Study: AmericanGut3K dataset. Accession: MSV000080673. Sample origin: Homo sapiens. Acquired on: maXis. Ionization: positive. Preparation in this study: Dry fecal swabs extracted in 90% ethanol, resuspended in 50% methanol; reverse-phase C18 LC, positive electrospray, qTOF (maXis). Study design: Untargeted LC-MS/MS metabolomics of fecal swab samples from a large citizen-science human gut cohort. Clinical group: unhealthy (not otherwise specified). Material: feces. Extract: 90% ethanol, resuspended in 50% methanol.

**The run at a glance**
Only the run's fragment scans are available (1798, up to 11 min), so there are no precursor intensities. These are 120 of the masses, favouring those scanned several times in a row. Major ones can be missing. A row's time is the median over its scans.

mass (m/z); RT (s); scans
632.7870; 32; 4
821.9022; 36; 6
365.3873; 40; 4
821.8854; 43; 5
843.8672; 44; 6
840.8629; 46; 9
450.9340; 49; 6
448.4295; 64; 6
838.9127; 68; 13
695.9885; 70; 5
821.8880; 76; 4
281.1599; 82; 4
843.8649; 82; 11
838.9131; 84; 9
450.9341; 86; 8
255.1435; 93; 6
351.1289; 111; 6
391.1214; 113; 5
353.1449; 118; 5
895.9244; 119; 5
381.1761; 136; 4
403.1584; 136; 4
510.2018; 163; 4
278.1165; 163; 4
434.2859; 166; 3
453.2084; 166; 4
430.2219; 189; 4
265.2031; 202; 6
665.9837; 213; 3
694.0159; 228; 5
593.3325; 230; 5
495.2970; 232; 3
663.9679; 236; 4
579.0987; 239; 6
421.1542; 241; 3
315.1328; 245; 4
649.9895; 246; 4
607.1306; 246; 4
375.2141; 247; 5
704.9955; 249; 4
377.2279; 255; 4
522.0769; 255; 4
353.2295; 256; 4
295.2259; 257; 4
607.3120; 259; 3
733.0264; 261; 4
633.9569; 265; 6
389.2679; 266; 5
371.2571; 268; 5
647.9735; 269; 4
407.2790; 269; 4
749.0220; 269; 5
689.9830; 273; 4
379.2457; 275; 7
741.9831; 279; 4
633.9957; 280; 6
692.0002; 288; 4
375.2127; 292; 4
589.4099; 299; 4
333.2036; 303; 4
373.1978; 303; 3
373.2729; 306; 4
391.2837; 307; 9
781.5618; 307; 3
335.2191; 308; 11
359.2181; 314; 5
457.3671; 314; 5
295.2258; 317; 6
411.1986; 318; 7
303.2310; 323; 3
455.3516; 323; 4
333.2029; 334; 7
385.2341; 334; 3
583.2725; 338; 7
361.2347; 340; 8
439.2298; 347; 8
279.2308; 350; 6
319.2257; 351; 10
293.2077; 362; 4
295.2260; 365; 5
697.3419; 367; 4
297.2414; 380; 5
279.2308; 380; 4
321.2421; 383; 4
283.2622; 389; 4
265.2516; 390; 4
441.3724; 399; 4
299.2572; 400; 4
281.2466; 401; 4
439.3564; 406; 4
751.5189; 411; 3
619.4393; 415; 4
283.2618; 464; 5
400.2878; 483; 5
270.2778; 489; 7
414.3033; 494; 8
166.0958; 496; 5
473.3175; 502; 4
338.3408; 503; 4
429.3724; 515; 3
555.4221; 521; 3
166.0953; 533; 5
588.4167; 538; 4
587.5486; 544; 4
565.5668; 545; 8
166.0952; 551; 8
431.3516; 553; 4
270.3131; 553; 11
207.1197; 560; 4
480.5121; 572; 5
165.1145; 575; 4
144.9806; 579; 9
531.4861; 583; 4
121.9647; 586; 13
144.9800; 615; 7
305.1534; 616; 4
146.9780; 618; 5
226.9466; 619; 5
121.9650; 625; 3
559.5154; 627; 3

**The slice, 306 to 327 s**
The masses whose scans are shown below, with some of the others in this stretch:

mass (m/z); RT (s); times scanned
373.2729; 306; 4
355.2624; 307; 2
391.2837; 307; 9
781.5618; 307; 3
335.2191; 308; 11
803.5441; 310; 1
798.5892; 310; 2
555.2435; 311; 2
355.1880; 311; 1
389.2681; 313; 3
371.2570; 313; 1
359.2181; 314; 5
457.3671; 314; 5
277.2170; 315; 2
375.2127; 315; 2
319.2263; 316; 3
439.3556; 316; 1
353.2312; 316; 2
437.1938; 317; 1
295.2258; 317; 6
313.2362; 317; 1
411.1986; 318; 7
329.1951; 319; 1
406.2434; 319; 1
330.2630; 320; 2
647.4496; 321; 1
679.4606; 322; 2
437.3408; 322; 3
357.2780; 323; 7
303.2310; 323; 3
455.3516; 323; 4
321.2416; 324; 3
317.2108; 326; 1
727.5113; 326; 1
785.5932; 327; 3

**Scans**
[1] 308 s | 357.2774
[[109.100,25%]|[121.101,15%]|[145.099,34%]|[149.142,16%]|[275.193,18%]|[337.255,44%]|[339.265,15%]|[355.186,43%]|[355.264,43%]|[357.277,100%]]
Tentative composition C24H37O2+.

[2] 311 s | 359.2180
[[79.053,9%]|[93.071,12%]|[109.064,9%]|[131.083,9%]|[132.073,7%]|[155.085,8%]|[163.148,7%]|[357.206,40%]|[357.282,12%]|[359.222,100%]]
Tentative composition C22H31O4+. A better scan would help confirm this.

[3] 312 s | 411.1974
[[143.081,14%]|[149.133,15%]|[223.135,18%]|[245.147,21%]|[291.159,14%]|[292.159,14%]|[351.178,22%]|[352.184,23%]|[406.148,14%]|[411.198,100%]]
Tentative composition C19H32NaO8+. A better scan would help confirm this.

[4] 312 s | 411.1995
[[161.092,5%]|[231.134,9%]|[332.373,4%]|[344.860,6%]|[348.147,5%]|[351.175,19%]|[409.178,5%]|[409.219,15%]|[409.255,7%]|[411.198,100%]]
Losses from the precursor: C6H12O6 to 231.134. No formula scored well. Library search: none.

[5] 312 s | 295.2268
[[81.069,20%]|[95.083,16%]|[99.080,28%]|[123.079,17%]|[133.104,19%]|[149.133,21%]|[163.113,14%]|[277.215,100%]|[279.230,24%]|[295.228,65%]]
Composition C18H31O3+; not identified further. Estimated probability 0.99.
Assigned peaks:
81.069 C6H9+
99.080 C6H11O+ loss of C12H20O2
123.079 C8H11O+ loss of C10H20O2
149.133 C11H17+ loss of C7H14O3
277.215 C18H29O2+ loss of H2O
295.228 precursor

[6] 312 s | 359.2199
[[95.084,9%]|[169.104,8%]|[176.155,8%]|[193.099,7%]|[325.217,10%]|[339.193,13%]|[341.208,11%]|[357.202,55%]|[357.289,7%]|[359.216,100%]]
Losses from the precursor: H2O to 341.208. No formula scored well. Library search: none.

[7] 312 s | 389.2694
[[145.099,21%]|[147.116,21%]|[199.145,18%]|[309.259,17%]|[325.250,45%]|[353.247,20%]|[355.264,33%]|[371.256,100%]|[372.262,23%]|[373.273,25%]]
Composition C24H37O4+; not identified further. Estimated probability 1.00.
Assigned peaks:
145.099 C11H13+
147.116 C11H15+
309.259 C23H33+ loss of CH4O4
325.250 C23H33O+ loss of CH2O2 + H2O
353.247 C24H33O2+ loss of 2 H2O
371.256 C24H35O3+ loss of H2O

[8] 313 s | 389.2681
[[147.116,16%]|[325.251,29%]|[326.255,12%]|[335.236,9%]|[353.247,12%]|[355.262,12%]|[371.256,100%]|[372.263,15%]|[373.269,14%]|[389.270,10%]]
[M+H]+ of C24H36O4; a weak lead is 3,12-Diketocholanic acid, CC(CCC(=O)O)C1CCC2C3CCC4CC(=O)CCC4(C)C3CC(=O)C12C or something close to it. Estimated probability 0.51.
Possible structures for C24H36O4 [M+H]+ (probability):
3,12-Diketocholanic acid, CC(CCC(=O)O)C1CCC2C3CCC4CC(=O)CCC4(C)C3CC(=O)C12C (0.32)
7,12-Dioxo-5beta-cholan-24-oic acid, CC(CCC(=O)O)C1CCC2C3C(=O)CC4CCCCC4(C)C3CC(=O)C12C (0.05)
other (0.63)
Assigned peaks:
147.116 C11H15+
325.251 C23H33O+ loss of CH2O2 + H2O
335.236 C24H31O+ loss of 3 H2O
353.247 C24H33O2+ loss of 2 H2O
371.256 C24H35O3+ loss of H2O
389.270 precursor

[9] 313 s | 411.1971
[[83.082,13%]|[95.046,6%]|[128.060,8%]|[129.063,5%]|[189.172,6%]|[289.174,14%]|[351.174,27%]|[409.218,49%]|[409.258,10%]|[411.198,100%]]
Composition C19H32NaO8+; not identified further. A better scan would help confirm this.

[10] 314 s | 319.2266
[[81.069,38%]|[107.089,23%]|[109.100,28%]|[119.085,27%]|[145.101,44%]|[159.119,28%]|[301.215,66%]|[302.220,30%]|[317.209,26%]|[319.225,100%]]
Composition C20H31O3+; not identified further. Estimated probability 0.98.
Assigned peaks:
81.069 C6H9+
109.100 C8H13+
119.085 C9H11+
145.101 C11H13+ loss of C9H18O3
301.215 C20H29O2+ loss of H2O
319.225 precursor

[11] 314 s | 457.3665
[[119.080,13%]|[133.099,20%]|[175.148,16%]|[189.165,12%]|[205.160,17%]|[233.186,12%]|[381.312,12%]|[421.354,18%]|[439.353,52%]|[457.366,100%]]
Composition C30H49O3+; not identified further.

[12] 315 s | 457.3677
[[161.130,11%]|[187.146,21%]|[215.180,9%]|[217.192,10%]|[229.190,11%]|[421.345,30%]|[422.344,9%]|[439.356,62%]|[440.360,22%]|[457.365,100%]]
Composition C30H49O3+; not identified further. Estimated probability 0.94.
Assigned peaks:
187.146 C14H19+
215.180 C16H23+
217.192 C16H25+
421.345 C30H45O+ loss of 2 H2O
439.356 C30H47O2+ loss of H2O
457.365 precursor

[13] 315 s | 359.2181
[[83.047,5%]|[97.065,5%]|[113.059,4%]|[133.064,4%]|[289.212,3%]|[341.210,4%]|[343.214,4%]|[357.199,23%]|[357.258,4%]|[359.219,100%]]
Tentative composition C22H31O4+. A better scan would help confirm this.

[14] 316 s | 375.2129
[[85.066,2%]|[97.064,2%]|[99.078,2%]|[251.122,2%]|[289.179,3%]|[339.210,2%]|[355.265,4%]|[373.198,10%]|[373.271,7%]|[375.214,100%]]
Composition C20H32NaO5+; not identified further. This ion alone may not settle the call.

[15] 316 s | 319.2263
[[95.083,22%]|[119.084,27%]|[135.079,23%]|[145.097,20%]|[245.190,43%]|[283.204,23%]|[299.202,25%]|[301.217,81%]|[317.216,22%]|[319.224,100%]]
Composition C20H31O3+; not identified further. Estimated probability 0.98.
Assigned peaks:
119.084 C9H11+
135.079 C9H11O+ loss of C11H20O2
245.190 C17H25O+ loss of C3H6O2
283.204 C20H27O+ loss of 2 H2O
301.217 C20H29O2+ loss of H2O
319.224 precursor

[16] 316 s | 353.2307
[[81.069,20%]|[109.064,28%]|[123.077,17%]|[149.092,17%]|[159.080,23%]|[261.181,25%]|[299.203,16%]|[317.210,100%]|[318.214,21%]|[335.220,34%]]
Composition C20H33O5+; not identified further. Estimated probability 0.97.
Assigned peaks:
81.069 C6H9+
109.064 C7H9O+
159.080 C11H11O+
317.210 C20H29O3+ loss of 2 H2O
335.220 C20H31O4+ loss of H2O

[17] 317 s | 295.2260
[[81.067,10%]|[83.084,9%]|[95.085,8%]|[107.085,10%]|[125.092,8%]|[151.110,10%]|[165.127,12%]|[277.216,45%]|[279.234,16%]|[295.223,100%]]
Composition C18H31O3+; not identified further. Estimated probability 0.99.
Assigned peaks:
83.084 C6H11+
95.085 C7H11+
107.085 C8H11+ loss of C10H20O3
151.110 C10H15O+ loss of C8H16O2
165.127 C11H17O+ loss of C7H14O2
277.216 C18H29O2+ loss of H2O
295.223 precursor

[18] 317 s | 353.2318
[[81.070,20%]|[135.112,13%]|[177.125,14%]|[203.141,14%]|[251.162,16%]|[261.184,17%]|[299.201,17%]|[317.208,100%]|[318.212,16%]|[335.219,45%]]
Ion C20H33O5+, likely [M+H]+ of C20H32O5; structure open. Estimated probability 0.76.
Possible structures for C20H32O5 [M+H]+ (probability):
Prostaglandin H2, CCCCCC(O)C=CC1C2CC(OO2)C1CC=CCCCC(=O)O (0.10)
other (0.90)
Assigned peaks:
81.070 C6H9+
177.125 C12H17O+ loss of C8H16O4
203.141 C14H19O+ loss of C6H14O4
251.162 C15H23O3+ loss of C5H10O2
261.184 C17H25O2+ loss of C3H8O3
299.201 C20H27O2+ loss of 3 H2O
317.208 C20H29O3+ loss of 2 H2O
335.219 C20H31O4+ loss of H2O

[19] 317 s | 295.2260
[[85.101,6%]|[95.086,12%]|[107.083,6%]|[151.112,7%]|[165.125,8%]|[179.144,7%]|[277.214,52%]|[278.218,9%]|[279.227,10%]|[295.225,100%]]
Composition C18H31O3+; not identified further. Estimated probability 1.00.
Assigned peaks:
85.101 C6H13+
95.086 C7H11+
151.112 C10H15O+ loss of C8H16O2
165.125 C11H17O+ loss of C7H14O2
179.144 C12H19O+ loss of C6H12O2
277.214 C18H29O2+ loss of H2O
295.225 precursor

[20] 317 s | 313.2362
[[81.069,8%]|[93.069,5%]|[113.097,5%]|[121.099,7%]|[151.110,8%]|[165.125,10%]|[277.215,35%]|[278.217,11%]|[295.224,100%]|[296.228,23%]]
Ion C18H33O4+, likely [M+H]+ of C18H32O4; structure open. Estimated probability 0.77.
Assigned peaks:
81.069 C6H9+
93.069 C7H9+
113.097 C7H13O+
121.099 C9H13+ loss of C9H20O4
151.110 C10H15O+ loss of C8H18O3
277.215 C18H29O2+ loss of 2 H2O
295.224 C18H31O3+ loss of H2O

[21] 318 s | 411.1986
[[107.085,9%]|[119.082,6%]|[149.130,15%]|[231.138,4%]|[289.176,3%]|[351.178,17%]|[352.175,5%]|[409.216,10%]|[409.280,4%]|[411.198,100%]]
Ion C19H32NaO8+, likely [M+Na]+ of C19H32O8; structure open. A better scan would help confirm this. Estimated probability 0.92.
Assigned peaks:
107.085 C8H11+
231.138 C13H20NaO2+ loss of C6H12O6
289.176 C16H26NaO3+ loss of C3H6O5
351.178 C17H28NaO6+ loss of C2H4O2
411.198 precursor

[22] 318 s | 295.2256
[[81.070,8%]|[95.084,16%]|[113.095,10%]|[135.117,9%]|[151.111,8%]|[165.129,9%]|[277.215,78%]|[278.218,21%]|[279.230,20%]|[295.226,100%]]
Elutes with scan 20, and the two masses fit one molecule, C18H32O4, as [M+H]+ there and [M+H-H2O]+ here. The ion is then C18H31O3+.
Assigned peaks:
81.070 C6H9+
95.084 C7H11+
113.095 C7H13O+ loss of C11H18O2
135.117 C10H15+ loss of C8H16O3
151.111 C10H15O+ loss of C8H16O2
277.215 C18H29O2+ loss of H2O
295.226 precursor

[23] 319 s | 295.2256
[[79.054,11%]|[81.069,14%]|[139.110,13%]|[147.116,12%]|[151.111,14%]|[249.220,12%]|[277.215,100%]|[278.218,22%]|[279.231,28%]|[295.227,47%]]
Elutes with scan 20, and the two masses fit one molecule, C18H32O4, as [M+H]+ there and [M+H-H2O]+ here. So this ion is probably C18H31O3+.
Assigned peaks:
79.054 C6H7+
81.069 C6H9+
139.110 C9H15O+ loss of C9H16O2
147.116 C11H15+ loss of C7H16O3
151.111 C10H15O+ loss of C8H16O2
249.220 C17H29O+ loss of CH2O2
277.215 C18H29O2+ loss of H2O
295.227 precursor

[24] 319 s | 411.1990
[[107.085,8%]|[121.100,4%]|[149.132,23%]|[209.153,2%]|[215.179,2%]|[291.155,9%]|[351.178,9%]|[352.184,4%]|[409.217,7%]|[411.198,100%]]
Ion C19H32NaO8+, likely [M+Na]+ of C19H32O8; structure open. Estimated probability 0.92. Likely class: Carboxylic acids and derivatives.
Assigned peaks:
107.085 C8H11+
149.132 C11H17+
209.153 C13H21O2+
215.179 C16H23+
291.155 C15H24NaO4+ loss of C4H8O4
351.178 C17H28NaO6+ loss of C2H4O2
411.198 precursor

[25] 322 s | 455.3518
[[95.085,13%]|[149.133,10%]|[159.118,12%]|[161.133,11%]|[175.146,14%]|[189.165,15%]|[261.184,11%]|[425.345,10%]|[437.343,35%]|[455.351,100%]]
Composition C30H47O3+; not identified further. Estimated probability 0.99.
Possible structures for C30H46O3 [M+H]+ (probability):
CC1C(=O)CCC2C1(C)CCC1C2(C)CCC2(C)C3CC4(C)CCC3(CCC12C)C(=O)OC4 (0.05)
CC1C(=O)CCC2C1(C)CCC1C2(C)CC(=O)C2(C)C3CC(C)(C)CCC3(C=O)CCC12C (0.04)
CC1(C)CCC23CCC4(C)C(CCC5C6(C)C=C(O)C(=O)C(C)(C)C6CCC54C)C2C1OC3 (0.03)
other (0.88)
Assigned peaks:
95.085 C7H11+
149.133 C11H17+
159.118 C12H15+
161.133 C12H17+
175.146 C13H19+
189.165 C14H21+
261.184 C17H25O2+ loss of C13H22O
425.345 C29H45O2+ loss of CH2O
437.343 C30H45O2+ loss of H2O
455.351 precursor

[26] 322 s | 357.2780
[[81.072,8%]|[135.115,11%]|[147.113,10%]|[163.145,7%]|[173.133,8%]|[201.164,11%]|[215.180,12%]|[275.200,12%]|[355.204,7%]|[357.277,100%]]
Composition C24H37O2+; not identified further. Estimated probability 0.96.
Assigned peaks:
135.115 C10H15+
173.133 C13H17+ loss of C11H20O2
201.164 C15H21+ loss of C9H16O2
215.180 C16H23+ loss of C8H14O2
275.200 C18H27O2+ loss of C6H10
357.277 precursor

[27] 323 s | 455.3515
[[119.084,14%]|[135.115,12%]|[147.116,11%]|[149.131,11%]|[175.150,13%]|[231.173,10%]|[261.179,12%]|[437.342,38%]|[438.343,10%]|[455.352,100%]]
Composition C30H47O3+; not identified further. Estimated probability 0.97.
Assigned peaks:
119.084 C9H11+
135.115 C10H15+
147.116 C11H15+
149.131 C11H17+
231.173 C16H23O+
437.342 C30H45O2+ loss of H2O
455.352 precursor

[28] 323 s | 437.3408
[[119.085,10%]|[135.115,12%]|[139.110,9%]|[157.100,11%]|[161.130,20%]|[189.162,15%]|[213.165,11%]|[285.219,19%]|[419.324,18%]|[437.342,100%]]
Tentative composition C30H45O2+. A better scan would help confirm this. Estimated probability 0.79.
Assigned peaks:
119.085 C9H11+
139.110 C9H15O+
157.100 C12H13+
189.162 C14H21+
213.165 C16H21+
285.219 C20H29O+ loss of C10H16O
437.342 precursor

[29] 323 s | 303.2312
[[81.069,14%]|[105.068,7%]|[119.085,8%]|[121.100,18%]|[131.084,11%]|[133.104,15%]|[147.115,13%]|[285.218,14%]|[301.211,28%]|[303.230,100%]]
Tentative composition C20H31O2+.

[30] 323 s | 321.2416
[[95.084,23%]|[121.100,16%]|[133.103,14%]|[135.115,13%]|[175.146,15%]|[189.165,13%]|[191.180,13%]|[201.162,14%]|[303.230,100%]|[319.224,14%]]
Composition C20H33O3+; not identified further. Estimated probability 1.00.
Assigned peaks:
95.084 C7H11+
121.100 C9H13+
133.103 C10H13+ loss of C10H20O3
135.115 C10H15+ loss of C10H18O3
189.165 C14H21+ loss of C6H12O3
191.180 C14H23+ loss of C6H10O3
201.162 C15H21+ loss of C5H12O3
303.230 C20H31O2+ loss of H2O

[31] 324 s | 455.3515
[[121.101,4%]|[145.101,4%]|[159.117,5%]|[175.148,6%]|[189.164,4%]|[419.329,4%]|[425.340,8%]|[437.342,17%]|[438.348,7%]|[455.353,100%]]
Composition C30H47O3+; not identified further. Estimated probability 0.99.
Assigned peaks:
121.101 C9H13+
145.101 C11H13+
159.117 C12H15+
175.148 C13H19+
189.164 C14H21+
419.329 C30H43O+ loss of 2 H2O
425.340 C29H45O2+ loss of CH2O
437.342 C30H45O2+ loss of H2O
455.353 precursor

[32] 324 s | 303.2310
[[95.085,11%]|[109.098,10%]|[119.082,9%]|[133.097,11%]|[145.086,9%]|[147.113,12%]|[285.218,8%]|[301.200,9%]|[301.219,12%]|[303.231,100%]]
Composition C20H31O2+; not identified further.

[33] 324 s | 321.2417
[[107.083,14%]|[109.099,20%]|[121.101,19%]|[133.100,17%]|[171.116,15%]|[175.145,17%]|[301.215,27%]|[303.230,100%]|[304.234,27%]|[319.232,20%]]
Composition C20H33O3+; not identified further. Estimated probability 0.99.
Assigned peaks:
121.101 C9H13+
133.100 C10H13+ loss of C10H20O3
171.116 C13H15+
303.230 C20H31O2+ loss of H2O

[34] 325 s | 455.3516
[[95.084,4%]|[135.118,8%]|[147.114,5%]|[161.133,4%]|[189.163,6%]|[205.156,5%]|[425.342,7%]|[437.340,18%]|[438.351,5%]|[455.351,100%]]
Composition C30H47O3+; not identified further. Estimated probability 0.95.
Assigned peaks:
95.084 C7H11+
135.118 C10H15+
161.133 C12H17+
189.163 C14H21+
425.342 C29H45O2+ loss of CH2O
437.340 C30H45O2+ loss of H2O
455.351 precursor

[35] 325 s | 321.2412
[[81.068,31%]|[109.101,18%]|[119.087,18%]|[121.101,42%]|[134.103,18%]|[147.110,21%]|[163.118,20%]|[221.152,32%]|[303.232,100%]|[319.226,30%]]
Composition C20H33O3+; not identified further.

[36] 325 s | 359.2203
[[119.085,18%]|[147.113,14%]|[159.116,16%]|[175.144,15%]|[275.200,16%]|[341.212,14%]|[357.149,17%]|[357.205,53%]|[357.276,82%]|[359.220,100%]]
Tentative composition C22H31O4+.

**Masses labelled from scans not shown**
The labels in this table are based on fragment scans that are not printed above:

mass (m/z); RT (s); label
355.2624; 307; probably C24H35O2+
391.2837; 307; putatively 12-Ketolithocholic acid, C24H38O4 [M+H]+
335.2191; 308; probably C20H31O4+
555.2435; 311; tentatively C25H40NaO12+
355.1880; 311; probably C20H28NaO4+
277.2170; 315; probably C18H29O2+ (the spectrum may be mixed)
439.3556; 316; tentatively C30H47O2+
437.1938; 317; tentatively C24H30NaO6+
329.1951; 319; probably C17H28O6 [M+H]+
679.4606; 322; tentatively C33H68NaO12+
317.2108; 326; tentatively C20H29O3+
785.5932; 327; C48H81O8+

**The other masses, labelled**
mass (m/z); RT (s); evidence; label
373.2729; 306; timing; probably [M+H-H2O]+ of the molecule that gives 391.2837 (putatively 12-Ketolithocholic acid)
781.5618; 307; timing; probably [2M+H]+ of the molecule that gives 391.2837 (putatively 12-Ketolithocholic acid)
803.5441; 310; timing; probably [2M+Na]+ of the molecule that gives 391.2837 (putatively 12-Ketolithocholic acid)
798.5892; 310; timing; probably [2M+NH4]+ of the molecule that gives 391.2837 (putatively 12-Ketolithocholic acid)
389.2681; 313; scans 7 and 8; tentatively 3,12-Diketocholanic acid or an isomer, C24H36O4 [M+H]+
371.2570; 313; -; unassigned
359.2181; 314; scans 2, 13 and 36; tentatively C22H31O4+
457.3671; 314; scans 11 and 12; probably C30H49O3+
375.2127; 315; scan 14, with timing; probably [M+Na]+ of the molecule that gives 353.2312 (C20H32O5)
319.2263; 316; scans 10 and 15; C20H31O3+
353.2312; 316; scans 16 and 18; probably C20H32O5 [M+H]+
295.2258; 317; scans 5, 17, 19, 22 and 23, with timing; probably [M+H-H2O]+ of the molecule that gives 313.2362 (C18H32O4)
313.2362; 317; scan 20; probably C18H32O4 [M+H]+
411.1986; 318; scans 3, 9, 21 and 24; probably C19H32O8 [M+Na]+
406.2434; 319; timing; probably [M+NH4]+ of the molecule that gives 411.1986 (C19H32O8)
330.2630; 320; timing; probably [M+NH4]+ of the molecule that gives 313.2362 (C18H32O4)
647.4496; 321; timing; probably [2M+Na]+ of the molecule that gives 313.2362 (C18H32O4)
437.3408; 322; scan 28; tentatively C30H45O2+
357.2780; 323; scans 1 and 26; tentatively C24H37O2+
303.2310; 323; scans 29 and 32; tentatively C20H31O2+
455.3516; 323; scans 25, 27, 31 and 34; C30H47O3+
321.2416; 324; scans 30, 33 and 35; C20H33O3+
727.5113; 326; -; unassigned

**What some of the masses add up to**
- At 307 s, 5 masses probably come from one molecule, putatively 12-Ketolithocholic acid (C24H38O4): 391.2837 [M+H]+, 373.2729 [M+H-H2O]+, 781.5618 [2M+H]+, 803.5441 [2M+Na]+ and 798.5892 [2M+NH4]+.
- At 316 s, 2 masses probably come from one molecule, C20H32O5: 353.2312 [M+H]+ and 375.2127 [M+Na]+.
- At 317 s, 4 masses probably come from one molecule, C18H32O4: 313.2362 [M+H]+, 330.2630 [M+NH4]+, 295.2258 [M+H-H2O]+ and 647.4496 [2M+Na]+.
- At 318 s, 2 masses probably come from one molecule, C19H32O8: 411.1986 [M+Na]+ and 406.2434 [M+NH4]+.